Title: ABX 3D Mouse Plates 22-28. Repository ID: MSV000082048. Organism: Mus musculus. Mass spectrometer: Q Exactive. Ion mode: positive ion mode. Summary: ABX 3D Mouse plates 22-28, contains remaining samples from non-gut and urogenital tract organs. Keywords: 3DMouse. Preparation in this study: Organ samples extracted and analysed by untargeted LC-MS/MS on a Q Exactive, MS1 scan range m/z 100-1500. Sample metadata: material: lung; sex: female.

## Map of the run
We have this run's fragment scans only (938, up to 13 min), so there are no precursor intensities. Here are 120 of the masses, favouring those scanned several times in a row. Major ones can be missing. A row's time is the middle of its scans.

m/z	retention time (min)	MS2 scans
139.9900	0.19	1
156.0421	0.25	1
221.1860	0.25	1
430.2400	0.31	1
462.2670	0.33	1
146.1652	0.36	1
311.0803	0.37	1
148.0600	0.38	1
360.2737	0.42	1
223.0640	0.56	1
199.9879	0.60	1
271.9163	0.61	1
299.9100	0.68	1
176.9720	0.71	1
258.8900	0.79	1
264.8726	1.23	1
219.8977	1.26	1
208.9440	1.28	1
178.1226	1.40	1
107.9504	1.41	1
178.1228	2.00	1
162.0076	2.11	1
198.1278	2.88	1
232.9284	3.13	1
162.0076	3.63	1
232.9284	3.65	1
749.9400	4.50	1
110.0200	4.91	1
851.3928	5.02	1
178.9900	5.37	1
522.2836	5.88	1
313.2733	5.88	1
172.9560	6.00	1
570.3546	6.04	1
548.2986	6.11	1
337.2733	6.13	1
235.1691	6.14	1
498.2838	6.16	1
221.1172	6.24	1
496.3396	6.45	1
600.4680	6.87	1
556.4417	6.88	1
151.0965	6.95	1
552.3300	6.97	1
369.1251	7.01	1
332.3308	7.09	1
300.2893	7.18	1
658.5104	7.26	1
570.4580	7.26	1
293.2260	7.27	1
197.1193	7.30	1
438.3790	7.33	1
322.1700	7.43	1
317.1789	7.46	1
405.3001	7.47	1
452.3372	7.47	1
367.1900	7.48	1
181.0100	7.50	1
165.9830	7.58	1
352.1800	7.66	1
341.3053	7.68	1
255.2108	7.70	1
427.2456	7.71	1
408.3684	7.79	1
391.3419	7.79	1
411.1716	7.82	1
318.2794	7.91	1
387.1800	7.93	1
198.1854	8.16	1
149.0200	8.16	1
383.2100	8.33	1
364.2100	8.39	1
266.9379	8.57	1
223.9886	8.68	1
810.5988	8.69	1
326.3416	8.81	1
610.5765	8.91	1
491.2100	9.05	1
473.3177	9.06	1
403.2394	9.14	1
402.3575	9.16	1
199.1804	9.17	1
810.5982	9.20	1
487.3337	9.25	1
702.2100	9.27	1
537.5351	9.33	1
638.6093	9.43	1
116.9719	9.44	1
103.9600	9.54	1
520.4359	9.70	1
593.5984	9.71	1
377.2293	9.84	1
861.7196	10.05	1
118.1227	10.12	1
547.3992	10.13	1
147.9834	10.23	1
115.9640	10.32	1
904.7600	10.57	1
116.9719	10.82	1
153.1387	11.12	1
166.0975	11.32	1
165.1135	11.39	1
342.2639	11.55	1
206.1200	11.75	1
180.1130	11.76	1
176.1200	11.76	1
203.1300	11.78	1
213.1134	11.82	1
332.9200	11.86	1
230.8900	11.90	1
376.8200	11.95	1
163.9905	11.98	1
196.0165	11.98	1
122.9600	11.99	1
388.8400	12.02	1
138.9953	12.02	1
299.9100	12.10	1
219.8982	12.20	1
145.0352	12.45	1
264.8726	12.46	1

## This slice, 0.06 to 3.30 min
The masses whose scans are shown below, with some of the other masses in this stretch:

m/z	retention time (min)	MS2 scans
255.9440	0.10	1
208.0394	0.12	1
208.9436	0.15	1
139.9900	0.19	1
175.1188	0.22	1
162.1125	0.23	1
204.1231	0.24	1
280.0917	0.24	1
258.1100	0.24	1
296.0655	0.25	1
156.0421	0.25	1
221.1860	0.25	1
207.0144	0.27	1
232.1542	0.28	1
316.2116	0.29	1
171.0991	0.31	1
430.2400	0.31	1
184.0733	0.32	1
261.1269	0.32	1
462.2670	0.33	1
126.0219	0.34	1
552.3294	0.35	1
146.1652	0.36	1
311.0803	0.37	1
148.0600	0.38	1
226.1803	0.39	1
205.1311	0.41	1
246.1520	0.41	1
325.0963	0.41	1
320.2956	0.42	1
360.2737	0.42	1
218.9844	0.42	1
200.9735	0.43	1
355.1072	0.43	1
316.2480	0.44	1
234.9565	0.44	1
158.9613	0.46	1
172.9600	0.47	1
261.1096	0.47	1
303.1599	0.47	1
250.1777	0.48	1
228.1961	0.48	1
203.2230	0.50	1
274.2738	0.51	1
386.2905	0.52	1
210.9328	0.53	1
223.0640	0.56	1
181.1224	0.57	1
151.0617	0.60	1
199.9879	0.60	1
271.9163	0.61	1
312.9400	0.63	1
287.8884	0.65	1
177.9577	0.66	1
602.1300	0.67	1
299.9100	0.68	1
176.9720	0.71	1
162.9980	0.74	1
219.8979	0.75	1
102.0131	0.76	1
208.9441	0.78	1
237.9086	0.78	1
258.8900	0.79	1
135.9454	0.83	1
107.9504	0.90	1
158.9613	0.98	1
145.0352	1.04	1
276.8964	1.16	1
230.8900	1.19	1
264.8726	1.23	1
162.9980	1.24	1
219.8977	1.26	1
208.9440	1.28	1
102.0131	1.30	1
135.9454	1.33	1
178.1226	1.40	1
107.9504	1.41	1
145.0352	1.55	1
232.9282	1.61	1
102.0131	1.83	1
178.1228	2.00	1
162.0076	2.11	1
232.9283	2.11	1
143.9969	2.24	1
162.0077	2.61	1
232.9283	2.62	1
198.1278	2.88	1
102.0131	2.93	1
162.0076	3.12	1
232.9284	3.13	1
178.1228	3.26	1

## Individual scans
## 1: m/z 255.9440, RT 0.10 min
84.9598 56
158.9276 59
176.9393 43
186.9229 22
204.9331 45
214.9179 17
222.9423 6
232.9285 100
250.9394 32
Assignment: Reads as inorganic or metal-containing ion. Confidence 0.80.

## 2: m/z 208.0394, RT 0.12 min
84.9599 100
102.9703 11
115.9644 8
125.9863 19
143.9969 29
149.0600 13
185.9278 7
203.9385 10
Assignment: Reads as inorganic or metal-containing ion. Confidence 0.80.

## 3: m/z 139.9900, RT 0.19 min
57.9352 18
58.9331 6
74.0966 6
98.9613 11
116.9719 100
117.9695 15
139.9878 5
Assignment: Reads as inorganic or metal-containing ion. Confidence 0.80.

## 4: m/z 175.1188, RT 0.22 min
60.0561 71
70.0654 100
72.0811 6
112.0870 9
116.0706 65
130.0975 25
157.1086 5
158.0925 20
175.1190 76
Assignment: [M+H]+ of Arginine (C6H14N4O2); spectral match. N(CCCC(N)C(=O)O)C(=N)N.
Fragment ions: 175.1190: precursor; 158.0925: C6H12N3O2+ loss of NH3; 157.1086: C6H13N4O+ loss of H2O; 130.0975: C5H12N3O+ loss of CH3NO; 116.0706: C5H10NO2+ (*CCCC(N)C(=O)O); 112.0870: C5H10N3+ loss of CH5NO2; 72.0811: C4H10N+; 70.0654: C4H8N+

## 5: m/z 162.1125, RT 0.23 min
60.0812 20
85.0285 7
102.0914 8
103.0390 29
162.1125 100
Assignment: Composition C7H16NO3+; not identified further. Confidence 1.00.
Fragment ions: 162.1125: precursor; 103.0390: C4H7O3+ loss of C3H9N; 102.0914: C5H12NO+ loss of C2H4O2; 85.0285: C4H5O2+; 60.0812: C3H10N+

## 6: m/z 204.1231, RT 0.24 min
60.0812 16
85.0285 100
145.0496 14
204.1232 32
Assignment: Composition C9H18NO4+; not identified further. Confidence 1.00.
Fragment ions: 204.1232: precursor; 145.0496: C6H9O4+ loss of C3H9N; 85.0285: C4H5O2+; 60.0812: C3H10N+

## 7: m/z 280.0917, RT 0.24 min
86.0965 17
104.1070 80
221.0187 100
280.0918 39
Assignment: [M+Na]+ of C8H20NO6P: Glycero-3-phosphocholine, C[N+](C)(C)CCOP(=O)([O-])OCC(O)CO. Confidence 0.98.
Fragment ions: 280.0918: precursor; 221.0187: C5H11NaO6P+ (*CCOP(=O)([O-])OCC(O)CO); 104.1070: C5H14NO+ choline; 86.0965: C5H12N+
Possible structures for C8H20NO6P [M+Na]+ (probability): Glycero-3-phosphocholine, C[N+](C)(C)CCOP(=O)([O-])OCC(O)CO: 0.98; something else: 0.02

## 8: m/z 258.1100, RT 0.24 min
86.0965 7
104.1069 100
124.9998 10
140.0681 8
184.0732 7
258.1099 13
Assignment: Comes out with scan 7, and together they fit one molecule, C8H20NO6P, as [M+Na]+ there and [M+H]+ here. From this scan alone: C8H21NO6P, seen as [M]+. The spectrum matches Glycero-3-phosphocholine, C[N+](C)(C)CCOP(=O)(O)OCC(O)CO (MSI level 2).
Fragment ions: 258.1099: precursor; 184.0732: C5H15NO4P+ loss of C3H6O2; 124.9998: C2H6O4P+; 104.1069: C5H14NO+; 86.0965: C5H12N+

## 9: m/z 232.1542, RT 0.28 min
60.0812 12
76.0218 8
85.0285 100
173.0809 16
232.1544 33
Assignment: Composition C11H22NO4+; not identified further. Confidence 1.00. Class: Fatty Acyls.
Fragment ions: 232.1544: precursor; 173.0809: C8H13O4+ loss of C3H9N; 85.0285: C4H5O2+; 60.0812: C3H10N+

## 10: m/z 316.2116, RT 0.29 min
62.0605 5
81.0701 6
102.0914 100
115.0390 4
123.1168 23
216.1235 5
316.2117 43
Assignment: Ion C16H30NO5+, likely [M+H]+ of C16H29NO5; structure open. Confidence 0.90.
Fragment ions: 316.2117: precursor; 216.1235: C10H18NO4+; 123.1168: C9H15+; 115.0390: C5H7O3+; 102.0914: C5H12NO+; 81.0701: C6H9+; 62.0605: C2H8NO+
Possible structures for C16H29NO5 [M+H]+ (probability): COC(=O)CCC(=O)OCCN1C(C)(C)CC(O)CC1(C)C: 0.11; CC1(C)CC(OC(=O)CCCC(=O)O)CC(C)(C)N1CCO (in silico): 0.03; COC(=O)CCC(=O)OC1CC(C)(C)N(CCO)C(C)(C)C1 (in silico): 0.03; something else: 0.83

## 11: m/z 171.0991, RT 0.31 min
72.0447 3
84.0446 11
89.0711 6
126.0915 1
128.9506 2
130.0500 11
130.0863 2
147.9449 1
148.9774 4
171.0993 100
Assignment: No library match. No formula scored well. Fragments with one fitting formula: 130.0863 C6H12NO2+, 126.0915 C7H12NO+.

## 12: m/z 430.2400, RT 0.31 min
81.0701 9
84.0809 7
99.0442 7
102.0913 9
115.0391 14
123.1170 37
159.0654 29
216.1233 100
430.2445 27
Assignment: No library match. No formula scored well. Fragments with one fitting formula: 159.0654 C7H11O4+, 123.1170 C9H15+, 115.0391 C5H7O3+, 102.0913 C5H12NO+, 99.0442 C5H7O2+, 84.0809 C5H10N+, 81.0701 C6H9+.

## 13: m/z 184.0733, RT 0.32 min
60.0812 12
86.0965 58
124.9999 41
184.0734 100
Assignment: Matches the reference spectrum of Phosphocholine. Formula C5H15NO4P, ion [M]+, structure C[N+](C)(C)CCOP(=O)(O)O.
Fragment ions: 184.0734: precursor; 124.9999: C2H6O4P+ loss of C3H9N; 86.0965: C5H12N+ loss of H3PO4; 60.0812: C3H10N+ protonated trimethylamine

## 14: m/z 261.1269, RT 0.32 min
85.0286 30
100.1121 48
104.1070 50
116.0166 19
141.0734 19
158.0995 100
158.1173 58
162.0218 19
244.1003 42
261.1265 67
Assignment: [M+H]+ of C11H20N2O3S; a weak lead is 2-[(2-pentyl-1,3-thiazolidine-4-carbonyl)amino]acetic acid, CCCCCC1NC(C(=O)NCC(=O)O)CS1 or something close to it. Confidence 0.63.
Fragment ions: 261.1265: precursor; 244.1003: C11H18NO3S+ loss of NH3; 162.0218: C5H8NO3S+ loss of C6H13N; 158.1173: C8H16NO2+; 158.0995: C8H16NS+; 141.0734: C8H13S+; 116.0166: C4H6NOS+; 104.1070: C5H14NO+; 100.1121: C6H14N+; 85.0286: C4H5O2+

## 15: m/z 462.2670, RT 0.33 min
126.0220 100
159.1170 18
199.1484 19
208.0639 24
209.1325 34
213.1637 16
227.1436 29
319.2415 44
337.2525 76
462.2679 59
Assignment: Tentative composition C26H40NO4S+. Confidence 0.64.
Fragment ions: 462.2679: precursor; 337.2525: C24H33O+; 319.2415: C24H31+; 227.1436: C16H19O+; 213.1637: C16H21+; 209.1325: C16H17+; 208.0639: C7H14NO4S+; 199.1484: C15H19+; 159.1170: C12H15+; 126.0220: C2H8NO3S+

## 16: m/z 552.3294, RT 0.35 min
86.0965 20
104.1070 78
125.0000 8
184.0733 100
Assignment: Tentatively the lipid LPC 18:2;O2 (C26H50NO9P, [M+H]+). Confidence 0.91.
Fragment ions: 184.0733: C5H15NO4P+; 125.0000: C2H6O4P+; 104.1070: C5H14NO+; 86.0965: C5H12N+

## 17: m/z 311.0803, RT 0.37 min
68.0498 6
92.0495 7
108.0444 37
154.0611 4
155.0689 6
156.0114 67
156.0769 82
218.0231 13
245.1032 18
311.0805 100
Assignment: Sulfadimethoxine, C12H14N4O4S, [M+H]+, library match (level 2). SMILES COc1cc(NS(=O)(=O)c2ccc(N)cc2)nc(OC)n1 Alternative with the same formula: Sulfadoxine (COc1ncnc(NS(=O)(=O)c2ccc(N)cc2)c1OC).
Fragment ions: 311.0805: precursor; 245.1032: C12H13N4O2+ loss of H2O2S; 218.0231: C6H8N3O4S+ loss of C6H7N; 156.0769: C6H10N3O2+; 156.0114: C6H6NO2S+; 154.0611: C6H8N3O2+; 108.0444: C6H6NO+; 92.0495: C6H6N+

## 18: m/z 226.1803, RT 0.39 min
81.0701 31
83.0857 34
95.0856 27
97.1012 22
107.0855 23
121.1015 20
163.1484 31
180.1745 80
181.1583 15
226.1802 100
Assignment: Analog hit: FA 13:1;O2 | [M+H-H2O]+ | delta -0.9840 | +HN -O. That gives C13H24NO2+. Most simply O replaced by NH (such as acid to amide), position undetermined. The scaffold is a hypothesis.
Fragment ions: 226.1802: precursor; 181.1583: C12H21O+ loss of CH3NO; 180.1745: C12H22N+ loss of CH2O2; 163.1484: C12H19+ loss of CH5NO2; 121.1015: C9H13+; 107.0855: C8H11+; 97.1012: C7H13+; 95.0856: C7H11+; 83.0857: C6H11+; 81.0701: C6H9+

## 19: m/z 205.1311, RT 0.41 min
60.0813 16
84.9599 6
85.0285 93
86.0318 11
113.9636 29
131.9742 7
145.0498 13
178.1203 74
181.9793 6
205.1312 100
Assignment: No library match. No formula scored well. Neutral losses: HCN to 178.1203. Fragments with one fitting formula: 60.0813 C3H10N+.

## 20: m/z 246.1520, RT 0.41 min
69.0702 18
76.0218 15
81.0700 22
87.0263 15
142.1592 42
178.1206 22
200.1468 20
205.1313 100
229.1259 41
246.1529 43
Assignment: Ion C12H24NO2S+, likely [M+H]+ of C12H23NO2S; structure open. Confidence 0.79.
Fragment ions: 246.1529: precursor; 229.1259: C12H21O2S+ loss of NH3; 200.1468: C11H22NS+ loss of CH2O2; 142.1592: C9H20N+; 87.0263: C4H7S+; 81.0700: C6H9+; 76.0218: C2H6NS+; 69.0702: C5H9+

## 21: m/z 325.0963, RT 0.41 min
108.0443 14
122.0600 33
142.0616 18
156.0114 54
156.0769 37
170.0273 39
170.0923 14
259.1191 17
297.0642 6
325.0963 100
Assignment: Ion C13H17N4O4S+, likely [M+H]+ of C13H16N4O4S; structure open. Confidence 0.98.
Fragment ions: 325.0963: precursor; 259.1191: C13H15N4O2+ loss of H2O2S; 170.0923: C7H12N3O2+; 170.0273: C7H8NO2S+; 156.0769: C6H10N3O2+; 156.0114: C6H6NO2S+; 142.0616: C5H8N3O2+; 122.0600: C7H8NO+; 108.0443: C6H6NO+

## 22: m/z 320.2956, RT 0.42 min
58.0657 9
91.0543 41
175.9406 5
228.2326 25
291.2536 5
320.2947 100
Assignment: Ion C21H38NO+, likely [M]+ of C21H38NO; structure open. Confidence 0.74.
Fragment ions: 320.2947: precursor; 228.2326: C14H30NO+ loss of C7H8; 91.0543: C7H7+; 58.0657: C3H8N+
Possible structures for C21H38NO [M]+ (probability): benzyl-(2-hydroxydodecyl)-dimethylazanium, CCCCCCCCCCC(O)C[N+](C)(C)Cc1ccccc1: 0.40; benzyl-(11-hydroxydodecyl)-dimethylazanium, CC(O)CCCCCCCCCC[N+](C)(C)Cc1ccccc1: 0.04; something else: 0.56

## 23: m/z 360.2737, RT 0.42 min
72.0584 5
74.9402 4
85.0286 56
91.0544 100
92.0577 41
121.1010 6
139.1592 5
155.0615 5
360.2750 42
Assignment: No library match. No formula scored well. Fragments with one fitting formula: 121.1010 C9H13+, 91.0544 C7H7+, 85.0286 C4H5O2+.

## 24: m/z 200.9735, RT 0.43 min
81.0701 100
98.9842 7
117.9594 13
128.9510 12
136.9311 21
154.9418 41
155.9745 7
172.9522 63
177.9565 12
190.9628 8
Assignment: Reads as inorganic or metal-containing ion. Confidence 0.65.

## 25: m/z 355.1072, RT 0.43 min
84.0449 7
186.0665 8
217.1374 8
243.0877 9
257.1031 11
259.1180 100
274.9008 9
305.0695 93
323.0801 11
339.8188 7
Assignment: Ion C14H19N4O5S+, likely [M+H]+ of C14H18N4O5S; structure open. Confidence 0.93.
Fragment ions: 323.0801: C13H15N4O4S+ loss of CH4O; 305.0695: C13H13N4O3S+; 257.1031: C13H13N4O2+; 243.0877: C12H11N4O2+; 186.0665: C10H8N3O+; 84.0449: C4H6NO+

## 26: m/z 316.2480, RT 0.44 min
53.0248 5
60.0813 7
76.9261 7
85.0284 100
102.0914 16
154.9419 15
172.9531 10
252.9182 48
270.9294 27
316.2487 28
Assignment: Composition C17H34NO4+; not identified further. Confidence 0.99.
Fragment ions: 316.2487: precursor; 102.0914: C5H12NO+; 85.0284: C4H5O2+; 60.0813: C3H10N+

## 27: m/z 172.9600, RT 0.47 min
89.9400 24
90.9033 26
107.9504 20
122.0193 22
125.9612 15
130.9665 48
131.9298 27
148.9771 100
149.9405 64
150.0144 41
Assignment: Reads as inorganic or metal-containing ion. Confidence 0.80.

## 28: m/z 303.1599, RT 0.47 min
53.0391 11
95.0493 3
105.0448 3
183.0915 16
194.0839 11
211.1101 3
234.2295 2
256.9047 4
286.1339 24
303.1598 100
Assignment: Formula C19H18N4 ([M+H]+), rings plus double bonds: 13. No structure assigned.
Fragment ions: 303.1598: precursor; 286.1339: C19H16N3+ loss of NH3; 211.1101: C13H13N3+•; 194.0839: C13H10N2+•; 183.0915: C12H11N2+; 105.0448: C6H5N2+; 53.0391: C4H5+

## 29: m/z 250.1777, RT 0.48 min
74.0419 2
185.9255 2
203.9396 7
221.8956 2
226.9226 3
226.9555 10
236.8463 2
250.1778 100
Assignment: Composition C13H25NNaO2+; not identified further. Another ion of the same compound would help confirm this.

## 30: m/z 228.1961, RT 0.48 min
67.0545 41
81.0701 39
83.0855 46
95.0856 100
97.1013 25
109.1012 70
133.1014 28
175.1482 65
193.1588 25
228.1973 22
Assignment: Composition C13H26NO2+; not identified further. Confidence 1.00.
Fragment ions: 228.1973: precursor; 193.1588: C13H21O+ loss of H2O + NH3; 175.1482: C13H19+ loss of 2 H2O + NH3; 133.1014: C10H13+; 109.1012: C8H13+; 97.1013: C7H13+; 95.0856: C7H11+; 83.0855: C6H11+; 81.0701: C6H9+; 67.0545: C5H7+

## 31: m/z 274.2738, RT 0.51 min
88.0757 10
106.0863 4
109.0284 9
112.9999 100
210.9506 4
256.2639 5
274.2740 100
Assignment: Tentative composition C16H36NO2+.

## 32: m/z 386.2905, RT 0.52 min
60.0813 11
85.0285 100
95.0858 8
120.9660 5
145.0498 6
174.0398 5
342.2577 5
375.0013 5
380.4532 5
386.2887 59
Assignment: CAR 14:1;O, C21H39NO5, [M+H]+; acylcarnitine by its class-specific fragments. Only the carbons, unsaturation and extra oxygens of the chain are known.
Fragment ions: 386.2887: precursor; 174.0398: C6H8NO5+; 145.0498: C6H9O4+; 95.0858: C7H11+; 85.0285: C4H5O2+; 60.0813: C3H10N+

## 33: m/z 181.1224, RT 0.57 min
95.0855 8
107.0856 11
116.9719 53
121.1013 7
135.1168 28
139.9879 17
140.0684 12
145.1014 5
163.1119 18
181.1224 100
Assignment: Likely Dihydroactinidiolide, CC1(C)CCCC2(C)OC(=O)C=C12 (C11H16O2, [M+H]+).

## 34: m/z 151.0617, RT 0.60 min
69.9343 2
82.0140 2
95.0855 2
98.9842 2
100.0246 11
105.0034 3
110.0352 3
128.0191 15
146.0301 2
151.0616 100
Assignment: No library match. No formula scored well. Fragments with one fitting formula: 110.0352 C4H4N3O+.

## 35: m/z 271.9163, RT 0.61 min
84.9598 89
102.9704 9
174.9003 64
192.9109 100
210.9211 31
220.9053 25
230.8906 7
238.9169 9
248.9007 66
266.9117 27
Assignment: Reads as inorganic or metal-containing ion. Confidence 0.80.

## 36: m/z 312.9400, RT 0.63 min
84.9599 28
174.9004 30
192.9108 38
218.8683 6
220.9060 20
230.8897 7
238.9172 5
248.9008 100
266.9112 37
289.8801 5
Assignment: Reads as inorganic or metal-containing ion. Confidence 0.80.

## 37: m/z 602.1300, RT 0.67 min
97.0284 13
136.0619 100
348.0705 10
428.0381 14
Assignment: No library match. No formula scored well. Fragments with one fitting formula: 136.0619 C5H6N5+, 97.0284 C5H5O2+.

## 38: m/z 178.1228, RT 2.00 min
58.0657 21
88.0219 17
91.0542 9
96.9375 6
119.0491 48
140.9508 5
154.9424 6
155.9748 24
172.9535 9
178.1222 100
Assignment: Composition C11H16NO+; not identified further. Confidence 1.00.
Fragment ions: 178.1222: precursor; 119.0491: C8H7O+ loss of C3H9N; 91.0542: C7H7+ loss of C4H9NO; 58.0657: C3H8N+
Possible structures for C11H16NO [M]+ (probability): trimethyl(phenacyl)azanium, C[N+](C)(C)CC(=O)c1ccccc1: 0.23; (3-formylphenyl)methyl-trimethylazanium, C[N+](C)(C)Cc1cccc(C=O)c1: 0.18; (2-formylphenyl)methyl-trimethylazanium, C[N+](C)(C)Cc1ccccc1C=O: 0.17; (4-formylphenyl)methyl-trimethylazanium, C[N+](C)(C)Cc1ccc(C=O)cc1: 0.04; something else: 0.38

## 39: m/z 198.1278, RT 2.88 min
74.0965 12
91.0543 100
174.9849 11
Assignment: Composition C14H16N+; not identified further. Confidence 1.00. Class: Benzene and substituted derivatives.
Fragment ions: 91.0543: C7H7+

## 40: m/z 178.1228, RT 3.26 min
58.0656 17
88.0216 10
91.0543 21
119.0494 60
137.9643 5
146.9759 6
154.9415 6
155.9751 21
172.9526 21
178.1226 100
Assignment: Composition C11H16NO+; not identified further. Confidence 1.00.
Fragment ions: 178.1226: precursor; 119.0494: C8H7O+ loss of C3H9N; 91.0543: C7H7+ loss of C4H9NO; 58.0656: C3H8N+
Possible structures for C11H16NO [M]+ (probability): (2-formylphenyl)methyl-trimethylazanium, C[N+](C)(C)Cc1ccccc1C=O: 0.12; trimethyl(phenacyl)azanium, C[N+](C)(C)CC(=O)c1ccccc1: 0.12; (3-formylphenyl)methyl-trimethylazanium, C[N+](C)(C)Cc1cccc(C=O)c1: 0.11; (4-formylphenyl)methyl-trimethylazanium, C[N+](C)(C)Cc1ccc(C=O)cc1: 0.05; something else: 0.60

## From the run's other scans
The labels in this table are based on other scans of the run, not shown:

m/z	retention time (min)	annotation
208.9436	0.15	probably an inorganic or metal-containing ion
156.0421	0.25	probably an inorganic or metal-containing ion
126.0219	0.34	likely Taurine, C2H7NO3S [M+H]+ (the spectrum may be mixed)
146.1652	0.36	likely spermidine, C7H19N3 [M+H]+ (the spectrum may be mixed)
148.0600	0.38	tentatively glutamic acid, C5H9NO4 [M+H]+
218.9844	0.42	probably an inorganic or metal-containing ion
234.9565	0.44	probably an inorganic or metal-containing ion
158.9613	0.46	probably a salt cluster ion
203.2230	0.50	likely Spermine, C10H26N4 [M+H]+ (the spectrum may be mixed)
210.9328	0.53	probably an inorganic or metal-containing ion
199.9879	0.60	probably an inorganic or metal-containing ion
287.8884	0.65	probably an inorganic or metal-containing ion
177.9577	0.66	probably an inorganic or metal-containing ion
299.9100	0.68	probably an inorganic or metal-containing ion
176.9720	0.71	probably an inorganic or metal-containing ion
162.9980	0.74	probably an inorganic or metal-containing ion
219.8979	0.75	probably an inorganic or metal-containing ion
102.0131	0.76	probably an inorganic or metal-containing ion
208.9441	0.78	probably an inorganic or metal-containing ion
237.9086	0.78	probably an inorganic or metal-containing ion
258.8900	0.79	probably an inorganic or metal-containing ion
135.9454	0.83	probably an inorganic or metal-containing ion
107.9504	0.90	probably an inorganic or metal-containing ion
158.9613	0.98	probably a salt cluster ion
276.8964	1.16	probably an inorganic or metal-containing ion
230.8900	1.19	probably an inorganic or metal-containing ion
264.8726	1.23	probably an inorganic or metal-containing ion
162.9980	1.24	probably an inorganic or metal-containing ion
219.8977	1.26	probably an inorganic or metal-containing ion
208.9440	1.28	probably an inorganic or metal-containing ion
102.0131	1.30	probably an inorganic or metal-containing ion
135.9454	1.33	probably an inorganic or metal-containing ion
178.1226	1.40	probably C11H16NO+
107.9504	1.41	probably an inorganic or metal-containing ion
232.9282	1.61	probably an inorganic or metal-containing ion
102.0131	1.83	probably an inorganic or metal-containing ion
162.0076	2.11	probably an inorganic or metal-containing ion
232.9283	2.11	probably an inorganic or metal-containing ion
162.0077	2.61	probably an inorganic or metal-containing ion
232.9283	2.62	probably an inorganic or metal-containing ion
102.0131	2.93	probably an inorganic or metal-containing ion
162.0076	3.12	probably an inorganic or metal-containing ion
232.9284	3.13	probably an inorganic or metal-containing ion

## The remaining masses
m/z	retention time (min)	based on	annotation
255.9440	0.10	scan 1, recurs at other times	probably an inorganic or metal-containing ion (perhaps background, or a peak's tail)
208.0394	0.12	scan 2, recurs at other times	probably an inorganic or metal-containing ion (perhaps background, or a peak's tail)
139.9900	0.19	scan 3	probably an inorganic or metal-containing ion
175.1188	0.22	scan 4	putatively Arginine, C6H14N4O2 [M+H]+
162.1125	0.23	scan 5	C7H16NO3+
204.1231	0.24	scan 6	C9H18NO4+
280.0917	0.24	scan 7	Glycero-3-phosphocholine, C8H20NO6P [M+Na]+
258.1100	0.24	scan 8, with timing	putatively Glycero-3-phosphocholine, C8H21NO6P [M]+, though it may just be [M+H]+ of the molecule that gives 280.0917 (Glycero-3-phosphocholine)
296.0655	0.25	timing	probably [M+K]+ of the molecule that gives 280.0917 (Glycero-3-phosphocholine)
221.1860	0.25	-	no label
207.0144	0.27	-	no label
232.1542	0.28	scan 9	C11H22NO4+
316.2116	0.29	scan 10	probably C16H29NO5 [M+H]+
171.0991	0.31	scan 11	no label
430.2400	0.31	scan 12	no label
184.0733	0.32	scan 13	putatively Phosphocholine, C5H15NO4P [M]+
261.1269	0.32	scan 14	tentatively 2-[(2-pentyl-1,3-thiazolidine-4-carbonyl)amino]acetic acid or an isomer, C11H20N2O3S [M+H]+
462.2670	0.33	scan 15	tentatively C26H40NO4S+
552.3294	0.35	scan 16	tentatively LPC 18:2;O2, C26H50NO9P [M+H]+
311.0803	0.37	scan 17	putatively Sulfadimethoxine or an isomer, C12H14N4O4S [M+H]+, often an added standard
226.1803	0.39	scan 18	C13H24NO2+
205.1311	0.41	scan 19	no label
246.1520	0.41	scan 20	probably C12H23NO2S [M+H]+
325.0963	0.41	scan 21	probably C13H16N4O4S [M+H]+
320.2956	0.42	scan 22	probably C21H38NO [M]+
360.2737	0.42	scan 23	no label
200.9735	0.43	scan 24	probably an inorganic or metal-containing ion
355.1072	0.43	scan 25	probably C14H18N4O5S [M+H]+
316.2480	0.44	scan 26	C17H34NO4+
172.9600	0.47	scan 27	probably an inorganic or metal-containing ion
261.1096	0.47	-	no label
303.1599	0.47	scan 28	probably C19H18N4 [M+H]+
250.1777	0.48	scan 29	probably C13H25NNaO2+
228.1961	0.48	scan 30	C13H26NO2+
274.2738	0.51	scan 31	tentatively C16H36NO2+
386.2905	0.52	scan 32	CAR 14:1;O, C21H39NO5 [M+H]+
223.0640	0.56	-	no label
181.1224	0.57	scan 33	likely Dihydroactinidiolide, C11H16O2 [M+H]+
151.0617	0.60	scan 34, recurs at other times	no label (perhaps background, or a peak's tail)
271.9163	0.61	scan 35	probably an inorganic or metal-containing ion
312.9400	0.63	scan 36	probably an inorganic or metal-containing ion
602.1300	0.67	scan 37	no label
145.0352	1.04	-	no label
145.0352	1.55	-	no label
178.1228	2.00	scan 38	C11H16NO+
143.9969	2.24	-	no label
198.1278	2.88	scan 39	C14H16N+
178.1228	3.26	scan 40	C11H16NO+

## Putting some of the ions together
- At 0.24 min, 2 masses probably come from one molecule, Glycero-3-phosphocholine (C8H20NO6P): 280.0917 [M+Na]+ and 296.0655 [M+K]+.